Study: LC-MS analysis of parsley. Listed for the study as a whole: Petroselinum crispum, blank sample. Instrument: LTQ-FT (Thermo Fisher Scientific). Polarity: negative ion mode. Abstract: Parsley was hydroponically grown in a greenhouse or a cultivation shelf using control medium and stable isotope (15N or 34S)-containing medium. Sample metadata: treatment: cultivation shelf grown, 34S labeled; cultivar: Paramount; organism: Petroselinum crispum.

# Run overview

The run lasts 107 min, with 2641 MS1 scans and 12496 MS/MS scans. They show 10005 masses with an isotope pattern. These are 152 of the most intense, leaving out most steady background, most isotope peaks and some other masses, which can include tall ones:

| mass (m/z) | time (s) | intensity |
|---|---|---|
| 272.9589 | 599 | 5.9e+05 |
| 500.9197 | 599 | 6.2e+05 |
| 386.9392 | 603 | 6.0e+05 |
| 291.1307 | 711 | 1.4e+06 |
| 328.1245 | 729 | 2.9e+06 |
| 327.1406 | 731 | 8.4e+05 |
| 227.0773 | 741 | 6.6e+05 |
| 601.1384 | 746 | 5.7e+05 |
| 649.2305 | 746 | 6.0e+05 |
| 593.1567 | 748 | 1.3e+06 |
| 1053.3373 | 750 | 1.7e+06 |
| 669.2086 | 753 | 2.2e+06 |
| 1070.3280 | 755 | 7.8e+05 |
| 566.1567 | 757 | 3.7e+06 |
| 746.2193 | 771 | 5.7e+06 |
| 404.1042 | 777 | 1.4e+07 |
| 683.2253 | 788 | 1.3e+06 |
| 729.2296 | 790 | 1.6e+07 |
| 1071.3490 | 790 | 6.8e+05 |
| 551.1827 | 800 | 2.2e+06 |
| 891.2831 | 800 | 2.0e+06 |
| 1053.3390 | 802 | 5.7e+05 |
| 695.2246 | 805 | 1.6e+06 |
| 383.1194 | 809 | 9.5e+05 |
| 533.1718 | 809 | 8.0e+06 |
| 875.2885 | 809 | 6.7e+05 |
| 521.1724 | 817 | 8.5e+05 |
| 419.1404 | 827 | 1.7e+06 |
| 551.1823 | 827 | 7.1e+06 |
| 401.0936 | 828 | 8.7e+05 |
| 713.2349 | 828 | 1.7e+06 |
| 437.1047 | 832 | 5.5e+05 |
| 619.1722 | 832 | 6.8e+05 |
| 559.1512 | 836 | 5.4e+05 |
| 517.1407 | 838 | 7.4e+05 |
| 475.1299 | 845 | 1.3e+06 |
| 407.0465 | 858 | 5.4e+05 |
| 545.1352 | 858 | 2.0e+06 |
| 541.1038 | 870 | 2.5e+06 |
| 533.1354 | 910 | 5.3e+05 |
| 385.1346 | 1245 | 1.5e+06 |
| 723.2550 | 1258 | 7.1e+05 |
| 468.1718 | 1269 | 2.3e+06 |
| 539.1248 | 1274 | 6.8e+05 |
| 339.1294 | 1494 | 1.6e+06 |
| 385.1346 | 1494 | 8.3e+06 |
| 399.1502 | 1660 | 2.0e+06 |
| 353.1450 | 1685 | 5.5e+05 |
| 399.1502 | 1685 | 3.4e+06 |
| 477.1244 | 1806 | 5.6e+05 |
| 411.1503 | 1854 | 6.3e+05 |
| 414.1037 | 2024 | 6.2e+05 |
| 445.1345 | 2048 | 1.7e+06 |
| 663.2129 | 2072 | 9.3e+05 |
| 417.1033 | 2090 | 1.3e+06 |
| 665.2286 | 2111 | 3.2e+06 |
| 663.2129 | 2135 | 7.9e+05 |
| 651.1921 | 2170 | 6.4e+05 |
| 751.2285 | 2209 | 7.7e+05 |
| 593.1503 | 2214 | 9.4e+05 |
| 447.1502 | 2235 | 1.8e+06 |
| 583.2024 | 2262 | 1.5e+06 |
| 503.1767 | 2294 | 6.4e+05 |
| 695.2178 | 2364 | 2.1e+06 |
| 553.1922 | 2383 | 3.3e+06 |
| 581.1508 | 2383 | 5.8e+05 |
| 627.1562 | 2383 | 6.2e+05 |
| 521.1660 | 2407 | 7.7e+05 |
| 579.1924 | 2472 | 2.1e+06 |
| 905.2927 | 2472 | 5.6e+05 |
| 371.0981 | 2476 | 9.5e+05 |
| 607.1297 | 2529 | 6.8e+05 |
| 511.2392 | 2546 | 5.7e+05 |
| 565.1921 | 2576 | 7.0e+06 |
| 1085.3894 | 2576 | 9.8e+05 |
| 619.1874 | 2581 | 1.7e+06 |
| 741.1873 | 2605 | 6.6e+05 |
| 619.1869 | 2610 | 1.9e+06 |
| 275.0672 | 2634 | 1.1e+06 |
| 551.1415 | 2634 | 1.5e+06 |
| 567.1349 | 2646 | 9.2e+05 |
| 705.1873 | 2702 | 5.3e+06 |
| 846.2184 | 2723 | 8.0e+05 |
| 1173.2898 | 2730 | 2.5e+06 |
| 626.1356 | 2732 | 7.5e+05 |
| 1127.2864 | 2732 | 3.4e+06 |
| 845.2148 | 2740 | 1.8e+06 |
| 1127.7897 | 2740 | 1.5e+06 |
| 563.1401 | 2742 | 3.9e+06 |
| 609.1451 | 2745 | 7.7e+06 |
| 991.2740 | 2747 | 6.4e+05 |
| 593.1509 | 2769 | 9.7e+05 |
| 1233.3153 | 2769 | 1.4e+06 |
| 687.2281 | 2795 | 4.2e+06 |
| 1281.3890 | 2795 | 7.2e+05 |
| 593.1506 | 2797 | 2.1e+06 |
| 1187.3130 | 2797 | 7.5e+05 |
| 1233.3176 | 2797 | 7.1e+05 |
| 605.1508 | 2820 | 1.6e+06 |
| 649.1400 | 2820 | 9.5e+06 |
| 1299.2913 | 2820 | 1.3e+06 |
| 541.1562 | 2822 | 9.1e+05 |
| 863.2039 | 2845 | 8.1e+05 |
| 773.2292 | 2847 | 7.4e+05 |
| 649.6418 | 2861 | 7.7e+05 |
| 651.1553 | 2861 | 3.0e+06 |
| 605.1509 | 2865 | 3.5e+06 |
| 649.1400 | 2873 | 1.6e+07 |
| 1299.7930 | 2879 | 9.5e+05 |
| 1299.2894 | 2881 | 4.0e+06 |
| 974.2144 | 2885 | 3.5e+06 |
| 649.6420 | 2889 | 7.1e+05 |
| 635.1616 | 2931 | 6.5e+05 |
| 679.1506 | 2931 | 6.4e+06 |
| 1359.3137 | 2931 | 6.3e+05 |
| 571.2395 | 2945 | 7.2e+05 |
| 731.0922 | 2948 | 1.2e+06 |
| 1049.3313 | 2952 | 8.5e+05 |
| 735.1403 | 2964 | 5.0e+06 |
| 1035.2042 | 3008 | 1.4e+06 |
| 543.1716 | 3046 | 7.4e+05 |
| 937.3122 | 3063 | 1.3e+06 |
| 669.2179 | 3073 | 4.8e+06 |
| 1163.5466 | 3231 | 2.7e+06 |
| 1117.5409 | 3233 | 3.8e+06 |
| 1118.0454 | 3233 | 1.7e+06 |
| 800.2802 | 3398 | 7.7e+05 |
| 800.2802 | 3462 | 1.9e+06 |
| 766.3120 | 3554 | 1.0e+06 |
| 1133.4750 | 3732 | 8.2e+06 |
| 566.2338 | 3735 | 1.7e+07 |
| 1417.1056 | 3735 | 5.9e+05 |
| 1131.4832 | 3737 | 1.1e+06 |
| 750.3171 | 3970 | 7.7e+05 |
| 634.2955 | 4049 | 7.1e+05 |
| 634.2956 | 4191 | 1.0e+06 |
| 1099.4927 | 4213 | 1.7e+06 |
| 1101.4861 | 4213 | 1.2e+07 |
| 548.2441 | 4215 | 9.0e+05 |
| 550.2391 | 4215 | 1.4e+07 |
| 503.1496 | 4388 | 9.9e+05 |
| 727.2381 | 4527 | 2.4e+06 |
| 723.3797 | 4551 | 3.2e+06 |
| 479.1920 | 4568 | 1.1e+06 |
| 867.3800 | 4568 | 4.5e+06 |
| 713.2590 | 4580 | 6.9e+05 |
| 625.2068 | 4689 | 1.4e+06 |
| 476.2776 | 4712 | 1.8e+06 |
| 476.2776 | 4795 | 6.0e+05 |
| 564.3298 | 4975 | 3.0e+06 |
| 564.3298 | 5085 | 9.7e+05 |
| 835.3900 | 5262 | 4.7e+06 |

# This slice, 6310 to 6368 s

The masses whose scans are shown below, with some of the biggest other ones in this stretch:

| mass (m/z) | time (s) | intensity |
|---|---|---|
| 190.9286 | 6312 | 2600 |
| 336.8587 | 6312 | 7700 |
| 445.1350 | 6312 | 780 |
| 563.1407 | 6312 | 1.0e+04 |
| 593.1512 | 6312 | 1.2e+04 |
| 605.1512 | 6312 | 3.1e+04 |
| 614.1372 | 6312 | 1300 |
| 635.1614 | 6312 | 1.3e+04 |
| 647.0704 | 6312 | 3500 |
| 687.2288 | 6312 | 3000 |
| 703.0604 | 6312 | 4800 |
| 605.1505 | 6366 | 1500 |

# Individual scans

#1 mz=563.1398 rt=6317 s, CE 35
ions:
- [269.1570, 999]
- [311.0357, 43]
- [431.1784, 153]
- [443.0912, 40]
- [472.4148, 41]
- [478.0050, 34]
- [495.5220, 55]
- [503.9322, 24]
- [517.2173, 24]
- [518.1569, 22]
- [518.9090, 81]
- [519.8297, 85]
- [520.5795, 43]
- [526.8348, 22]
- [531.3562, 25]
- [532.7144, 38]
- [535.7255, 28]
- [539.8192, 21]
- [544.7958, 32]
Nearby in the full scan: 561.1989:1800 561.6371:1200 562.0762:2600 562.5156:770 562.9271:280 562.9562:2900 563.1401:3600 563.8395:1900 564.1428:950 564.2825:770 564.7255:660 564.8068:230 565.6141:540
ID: The ion is C26H27O14-. A better scan would help confirm this. The spectrum may be mixed.

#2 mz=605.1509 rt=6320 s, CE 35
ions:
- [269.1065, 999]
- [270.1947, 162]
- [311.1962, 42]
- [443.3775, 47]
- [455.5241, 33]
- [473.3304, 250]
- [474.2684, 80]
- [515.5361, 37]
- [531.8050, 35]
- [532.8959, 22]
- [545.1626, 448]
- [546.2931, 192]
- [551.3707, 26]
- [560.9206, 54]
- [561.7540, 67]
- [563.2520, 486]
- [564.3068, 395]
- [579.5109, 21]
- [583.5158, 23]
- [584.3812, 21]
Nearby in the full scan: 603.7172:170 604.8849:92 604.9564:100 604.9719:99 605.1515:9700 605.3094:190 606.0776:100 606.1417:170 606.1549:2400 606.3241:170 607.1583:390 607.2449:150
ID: Ion formula probably C28H29O15-. A better scan would help confirm this. Some main peaks are unassigned, so the spectrum may be mixed.

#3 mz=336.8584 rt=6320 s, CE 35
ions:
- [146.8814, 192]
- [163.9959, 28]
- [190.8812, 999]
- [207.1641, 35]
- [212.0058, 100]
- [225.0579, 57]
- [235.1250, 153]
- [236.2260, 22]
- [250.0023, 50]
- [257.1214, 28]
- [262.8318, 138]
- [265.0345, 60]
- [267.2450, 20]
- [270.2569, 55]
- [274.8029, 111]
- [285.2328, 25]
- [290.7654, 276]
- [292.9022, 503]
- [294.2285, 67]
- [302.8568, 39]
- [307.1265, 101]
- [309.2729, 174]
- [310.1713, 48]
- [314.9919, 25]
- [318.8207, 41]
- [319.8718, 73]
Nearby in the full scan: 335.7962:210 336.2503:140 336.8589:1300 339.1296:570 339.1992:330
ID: Likely inorganic or metal-containing ion. A better scan would help confirm this.

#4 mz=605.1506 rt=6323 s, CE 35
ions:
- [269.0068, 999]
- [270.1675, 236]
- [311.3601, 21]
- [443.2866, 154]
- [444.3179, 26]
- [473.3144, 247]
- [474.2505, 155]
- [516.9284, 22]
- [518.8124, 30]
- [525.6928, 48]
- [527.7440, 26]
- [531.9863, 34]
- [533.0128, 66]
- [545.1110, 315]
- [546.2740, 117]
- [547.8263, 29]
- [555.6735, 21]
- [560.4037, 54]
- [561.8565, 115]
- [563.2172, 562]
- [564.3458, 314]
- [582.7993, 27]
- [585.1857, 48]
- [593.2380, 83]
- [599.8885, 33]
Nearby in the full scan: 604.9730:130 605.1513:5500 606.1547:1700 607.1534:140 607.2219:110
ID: Ion formula probably C28H29O15-. A better scan would help confirm this. Some main peaks are unassigned, so the spectrum may be mixed.

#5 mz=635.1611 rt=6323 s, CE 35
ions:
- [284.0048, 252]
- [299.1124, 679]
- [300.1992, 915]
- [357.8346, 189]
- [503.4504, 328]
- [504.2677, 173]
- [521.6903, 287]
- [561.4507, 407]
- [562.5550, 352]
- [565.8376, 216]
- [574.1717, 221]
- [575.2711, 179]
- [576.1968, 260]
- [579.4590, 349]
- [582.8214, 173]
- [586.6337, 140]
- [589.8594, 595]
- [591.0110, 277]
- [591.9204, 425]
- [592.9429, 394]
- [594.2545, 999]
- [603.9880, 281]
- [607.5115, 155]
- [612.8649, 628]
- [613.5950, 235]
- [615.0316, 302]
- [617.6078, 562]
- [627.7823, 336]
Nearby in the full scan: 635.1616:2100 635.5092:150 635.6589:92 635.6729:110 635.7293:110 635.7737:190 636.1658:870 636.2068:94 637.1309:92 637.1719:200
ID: Ion formula probably C29H31O16-. Some main peaks are unassigned, so the spectrum may be mixed.

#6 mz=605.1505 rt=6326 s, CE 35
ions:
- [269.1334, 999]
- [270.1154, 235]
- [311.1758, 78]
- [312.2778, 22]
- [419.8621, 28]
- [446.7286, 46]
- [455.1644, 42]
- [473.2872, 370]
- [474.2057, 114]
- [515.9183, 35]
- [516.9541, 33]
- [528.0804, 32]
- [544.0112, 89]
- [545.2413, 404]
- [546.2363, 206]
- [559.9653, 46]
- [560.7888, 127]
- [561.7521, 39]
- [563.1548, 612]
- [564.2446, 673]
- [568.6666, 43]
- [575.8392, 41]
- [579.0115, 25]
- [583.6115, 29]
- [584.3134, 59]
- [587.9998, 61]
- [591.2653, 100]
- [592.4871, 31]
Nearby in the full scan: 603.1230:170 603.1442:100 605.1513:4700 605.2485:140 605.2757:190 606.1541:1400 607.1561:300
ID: The ion is C28H29O15-. A better scan would help confirm this. Some main peaks are unassigned, so the spectrum may be mixed.

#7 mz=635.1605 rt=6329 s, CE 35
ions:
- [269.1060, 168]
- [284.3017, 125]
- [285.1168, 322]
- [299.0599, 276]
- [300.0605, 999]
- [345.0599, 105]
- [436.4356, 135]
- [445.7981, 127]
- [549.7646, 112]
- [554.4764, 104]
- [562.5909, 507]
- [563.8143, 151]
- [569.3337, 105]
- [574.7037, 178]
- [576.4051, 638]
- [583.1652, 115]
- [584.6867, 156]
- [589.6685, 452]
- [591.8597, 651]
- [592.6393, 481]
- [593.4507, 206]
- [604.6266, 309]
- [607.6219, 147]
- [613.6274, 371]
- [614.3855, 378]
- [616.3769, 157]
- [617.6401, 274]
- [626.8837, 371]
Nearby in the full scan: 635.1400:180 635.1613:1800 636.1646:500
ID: The ion is C29H31O16-. A better scan would help confirm this. Some main peaks are unassigned, so the spectrum may be mixed.

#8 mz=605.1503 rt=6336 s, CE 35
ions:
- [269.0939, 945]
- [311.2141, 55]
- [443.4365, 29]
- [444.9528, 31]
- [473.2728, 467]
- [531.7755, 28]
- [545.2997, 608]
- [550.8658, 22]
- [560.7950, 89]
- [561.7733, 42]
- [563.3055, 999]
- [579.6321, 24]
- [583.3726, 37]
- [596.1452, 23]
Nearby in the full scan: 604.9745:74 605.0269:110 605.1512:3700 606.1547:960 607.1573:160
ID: Ion formula probably C28H29O15-. A better scan would help confirm this. Some main peaks are unassigned, so the spectrum may be mixed.

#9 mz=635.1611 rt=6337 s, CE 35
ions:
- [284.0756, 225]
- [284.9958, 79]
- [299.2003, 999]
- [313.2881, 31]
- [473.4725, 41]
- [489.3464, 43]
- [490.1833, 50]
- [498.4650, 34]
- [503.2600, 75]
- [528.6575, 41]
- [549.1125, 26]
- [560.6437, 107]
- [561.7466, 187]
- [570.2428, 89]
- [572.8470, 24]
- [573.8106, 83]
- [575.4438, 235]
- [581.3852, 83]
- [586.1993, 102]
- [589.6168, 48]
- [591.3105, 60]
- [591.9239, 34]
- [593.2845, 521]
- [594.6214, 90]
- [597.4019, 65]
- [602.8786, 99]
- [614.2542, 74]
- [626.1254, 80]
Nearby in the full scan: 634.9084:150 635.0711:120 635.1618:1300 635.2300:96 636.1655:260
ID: Ion formula probably C29H31O16-.

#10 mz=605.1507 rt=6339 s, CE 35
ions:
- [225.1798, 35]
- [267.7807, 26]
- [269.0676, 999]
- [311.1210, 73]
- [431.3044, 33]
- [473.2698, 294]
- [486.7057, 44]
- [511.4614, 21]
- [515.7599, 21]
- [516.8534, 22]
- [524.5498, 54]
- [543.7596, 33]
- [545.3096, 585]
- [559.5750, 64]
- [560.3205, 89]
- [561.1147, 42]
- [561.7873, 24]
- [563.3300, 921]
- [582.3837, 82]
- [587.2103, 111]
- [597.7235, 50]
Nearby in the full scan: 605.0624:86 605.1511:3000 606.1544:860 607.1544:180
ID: Ion formula probably C28H29O15-. Some main peaks are unassigned, so the spectrum may be mixed.

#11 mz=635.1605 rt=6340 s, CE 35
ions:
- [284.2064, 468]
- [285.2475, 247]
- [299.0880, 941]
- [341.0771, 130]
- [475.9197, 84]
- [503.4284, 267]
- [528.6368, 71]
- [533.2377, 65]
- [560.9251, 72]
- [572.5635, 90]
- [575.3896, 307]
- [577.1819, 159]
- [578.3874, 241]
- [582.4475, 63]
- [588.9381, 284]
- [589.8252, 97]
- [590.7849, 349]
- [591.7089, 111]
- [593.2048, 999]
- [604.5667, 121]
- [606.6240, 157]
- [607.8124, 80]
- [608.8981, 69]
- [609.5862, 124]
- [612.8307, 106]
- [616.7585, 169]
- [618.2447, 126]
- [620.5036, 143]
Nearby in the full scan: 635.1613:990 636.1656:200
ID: Ion formula probably C29H31O16-. Some main peaks are unassigned, so the spectrum may be mixed.

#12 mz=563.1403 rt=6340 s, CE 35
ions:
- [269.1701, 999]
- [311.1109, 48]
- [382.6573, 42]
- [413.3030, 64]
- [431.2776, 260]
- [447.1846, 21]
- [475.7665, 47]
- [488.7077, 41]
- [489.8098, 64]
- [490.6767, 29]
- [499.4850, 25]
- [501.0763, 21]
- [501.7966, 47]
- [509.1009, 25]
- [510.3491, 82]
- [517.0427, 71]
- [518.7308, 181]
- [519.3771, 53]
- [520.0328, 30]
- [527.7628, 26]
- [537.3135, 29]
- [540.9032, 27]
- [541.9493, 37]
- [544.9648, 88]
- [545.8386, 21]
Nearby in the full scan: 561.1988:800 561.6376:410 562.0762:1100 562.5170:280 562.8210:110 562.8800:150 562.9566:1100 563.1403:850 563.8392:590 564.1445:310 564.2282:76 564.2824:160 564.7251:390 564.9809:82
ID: Ion formula probably C26H27O14-. A better scan would help confirm this. Some main peaks are unassigned, so the spectrum may be mixed. The spectrum may be mixed.

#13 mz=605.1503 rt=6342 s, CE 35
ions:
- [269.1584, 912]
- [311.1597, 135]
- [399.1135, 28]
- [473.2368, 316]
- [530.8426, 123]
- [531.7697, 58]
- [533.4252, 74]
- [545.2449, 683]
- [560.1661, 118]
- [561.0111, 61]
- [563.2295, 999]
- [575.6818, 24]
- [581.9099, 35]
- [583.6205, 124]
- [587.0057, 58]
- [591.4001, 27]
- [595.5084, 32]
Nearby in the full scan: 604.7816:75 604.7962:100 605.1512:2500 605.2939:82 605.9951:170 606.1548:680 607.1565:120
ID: Ion formula probably C28H29O15-. Some main peaks are unassigned, so the spectrum may be mixed.

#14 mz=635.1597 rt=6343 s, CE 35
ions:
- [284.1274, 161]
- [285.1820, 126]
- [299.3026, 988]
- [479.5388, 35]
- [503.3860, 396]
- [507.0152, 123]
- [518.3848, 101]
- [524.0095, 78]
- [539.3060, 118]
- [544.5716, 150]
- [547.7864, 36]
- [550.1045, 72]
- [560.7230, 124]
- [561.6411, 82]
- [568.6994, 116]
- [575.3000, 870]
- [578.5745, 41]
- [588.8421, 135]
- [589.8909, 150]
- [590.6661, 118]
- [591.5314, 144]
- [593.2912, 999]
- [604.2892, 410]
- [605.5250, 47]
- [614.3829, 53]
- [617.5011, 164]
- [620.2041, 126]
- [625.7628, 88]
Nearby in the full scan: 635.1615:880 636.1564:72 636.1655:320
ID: Ion formula probably C29H31O16-. A better scan would help confirm this. Some main peaks are unassigned, so the spectrum may be mixed.

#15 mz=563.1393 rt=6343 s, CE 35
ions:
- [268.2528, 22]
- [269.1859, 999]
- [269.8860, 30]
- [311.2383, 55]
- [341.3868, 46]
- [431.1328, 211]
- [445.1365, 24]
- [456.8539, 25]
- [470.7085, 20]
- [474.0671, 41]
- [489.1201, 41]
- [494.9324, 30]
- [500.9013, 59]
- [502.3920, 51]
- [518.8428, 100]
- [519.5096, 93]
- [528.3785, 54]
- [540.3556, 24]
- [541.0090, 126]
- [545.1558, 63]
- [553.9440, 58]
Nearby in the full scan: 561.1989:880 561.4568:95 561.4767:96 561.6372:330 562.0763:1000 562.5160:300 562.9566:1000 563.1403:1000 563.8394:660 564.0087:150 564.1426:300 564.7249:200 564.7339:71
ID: Ion formula probably C26H27O14-. A better scan would help confirm this. Some main peaks are unassigned, so the spectrum may be mixed. The spectrum may be mixed.

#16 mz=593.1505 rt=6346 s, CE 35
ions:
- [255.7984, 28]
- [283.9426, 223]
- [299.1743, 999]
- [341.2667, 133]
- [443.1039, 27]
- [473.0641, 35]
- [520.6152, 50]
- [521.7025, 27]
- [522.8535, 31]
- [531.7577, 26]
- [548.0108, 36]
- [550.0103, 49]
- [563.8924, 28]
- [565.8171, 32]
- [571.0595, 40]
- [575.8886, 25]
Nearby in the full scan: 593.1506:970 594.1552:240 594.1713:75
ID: Ion formula probably C27H29O15-. A better scan would help confirm this. Some main peaks are unassigned, so the spectrum may be mixed.

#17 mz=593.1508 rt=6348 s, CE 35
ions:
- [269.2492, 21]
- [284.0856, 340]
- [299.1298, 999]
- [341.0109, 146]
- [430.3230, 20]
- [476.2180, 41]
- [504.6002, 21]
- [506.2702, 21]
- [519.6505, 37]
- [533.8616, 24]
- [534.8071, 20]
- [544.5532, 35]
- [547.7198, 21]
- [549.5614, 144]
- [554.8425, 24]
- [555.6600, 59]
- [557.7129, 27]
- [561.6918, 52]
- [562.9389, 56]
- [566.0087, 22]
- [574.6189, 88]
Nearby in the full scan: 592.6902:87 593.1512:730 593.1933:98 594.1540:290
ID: Ion formula probably C27H29O15-.
Structure candidates for C27H30O15 [M-H]-, most likely first:
kaempferol-3-O-rutinoside, CC1OC(OCC2OC(Oc3c(-c4ccc(O)cc4)oc4cc(O)cc(O)c4c3=O)C(O)C(O)C2O)C(O)C(O)C1O, p=6%
Saponarin, O=c1cc(-c2ccc(O)cc2)oc2cc(OC3OC(CO)C(O)C(O)C3O)c(C3OC(CO)C(O)C(O)C3O)c(O)c12, p=4%
Veronicastroside, CC1OC(OC2C(Oc3cc(O)c4c(=O)cc(-c5ccc(O)c(O)c5)oc4c3)OC(CO)C(O)C2O)C(O)C(O)C1O, p=3%
none of these, p=87%

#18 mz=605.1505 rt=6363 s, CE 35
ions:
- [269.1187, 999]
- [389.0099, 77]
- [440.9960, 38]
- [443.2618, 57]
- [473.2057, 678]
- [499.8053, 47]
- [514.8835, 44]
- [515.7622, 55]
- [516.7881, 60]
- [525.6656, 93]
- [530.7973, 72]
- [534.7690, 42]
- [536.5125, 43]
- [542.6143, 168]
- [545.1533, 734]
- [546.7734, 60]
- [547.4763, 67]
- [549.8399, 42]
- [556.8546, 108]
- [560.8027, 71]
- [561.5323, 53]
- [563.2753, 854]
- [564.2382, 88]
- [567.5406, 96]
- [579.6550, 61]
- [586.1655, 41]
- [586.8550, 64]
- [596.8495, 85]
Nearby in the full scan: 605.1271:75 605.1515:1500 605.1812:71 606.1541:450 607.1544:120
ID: Ion formula probably C28H29O15-. Some main peaks are unassigned, so the spectrum may be mixed.

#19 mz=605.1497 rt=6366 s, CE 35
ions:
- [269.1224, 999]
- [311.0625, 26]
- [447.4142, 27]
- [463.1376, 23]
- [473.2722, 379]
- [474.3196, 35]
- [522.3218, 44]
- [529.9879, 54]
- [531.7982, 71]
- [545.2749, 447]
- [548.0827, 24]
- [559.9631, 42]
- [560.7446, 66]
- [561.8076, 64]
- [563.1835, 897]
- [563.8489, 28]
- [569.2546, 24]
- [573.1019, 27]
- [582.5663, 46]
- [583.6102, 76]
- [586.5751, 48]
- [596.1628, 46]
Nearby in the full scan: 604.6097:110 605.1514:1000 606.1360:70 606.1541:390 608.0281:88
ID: Ion formula probably C28H29O15-. A better scan would help confirm this. Some main peaks are unassigned, so the spectrum may be mixed.

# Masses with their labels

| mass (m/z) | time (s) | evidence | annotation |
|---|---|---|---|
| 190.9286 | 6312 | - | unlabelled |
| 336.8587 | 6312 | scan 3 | probably an inorganic or metal-containing ion |
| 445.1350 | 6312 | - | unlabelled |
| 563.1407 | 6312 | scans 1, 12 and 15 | probably C26H27O14- (the spectrum may be mixed) |
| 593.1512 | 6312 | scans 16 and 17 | tentatively C27H29O15- (the spectrum may be mixed) |
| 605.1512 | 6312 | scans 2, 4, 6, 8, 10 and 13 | tentatively C28H29O15- (the spectrum may be mixed) |
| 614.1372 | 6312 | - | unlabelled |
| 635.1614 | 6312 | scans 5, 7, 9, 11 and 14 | tentatively C29H31O16- (the spectrum may be mixed) |
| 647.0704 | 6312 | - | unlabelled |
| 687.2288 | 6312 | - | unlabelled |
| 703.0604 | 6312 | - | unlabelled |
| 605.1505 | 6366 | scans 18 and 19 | tentatively C28H29O15- (the spectrum may be mixed) |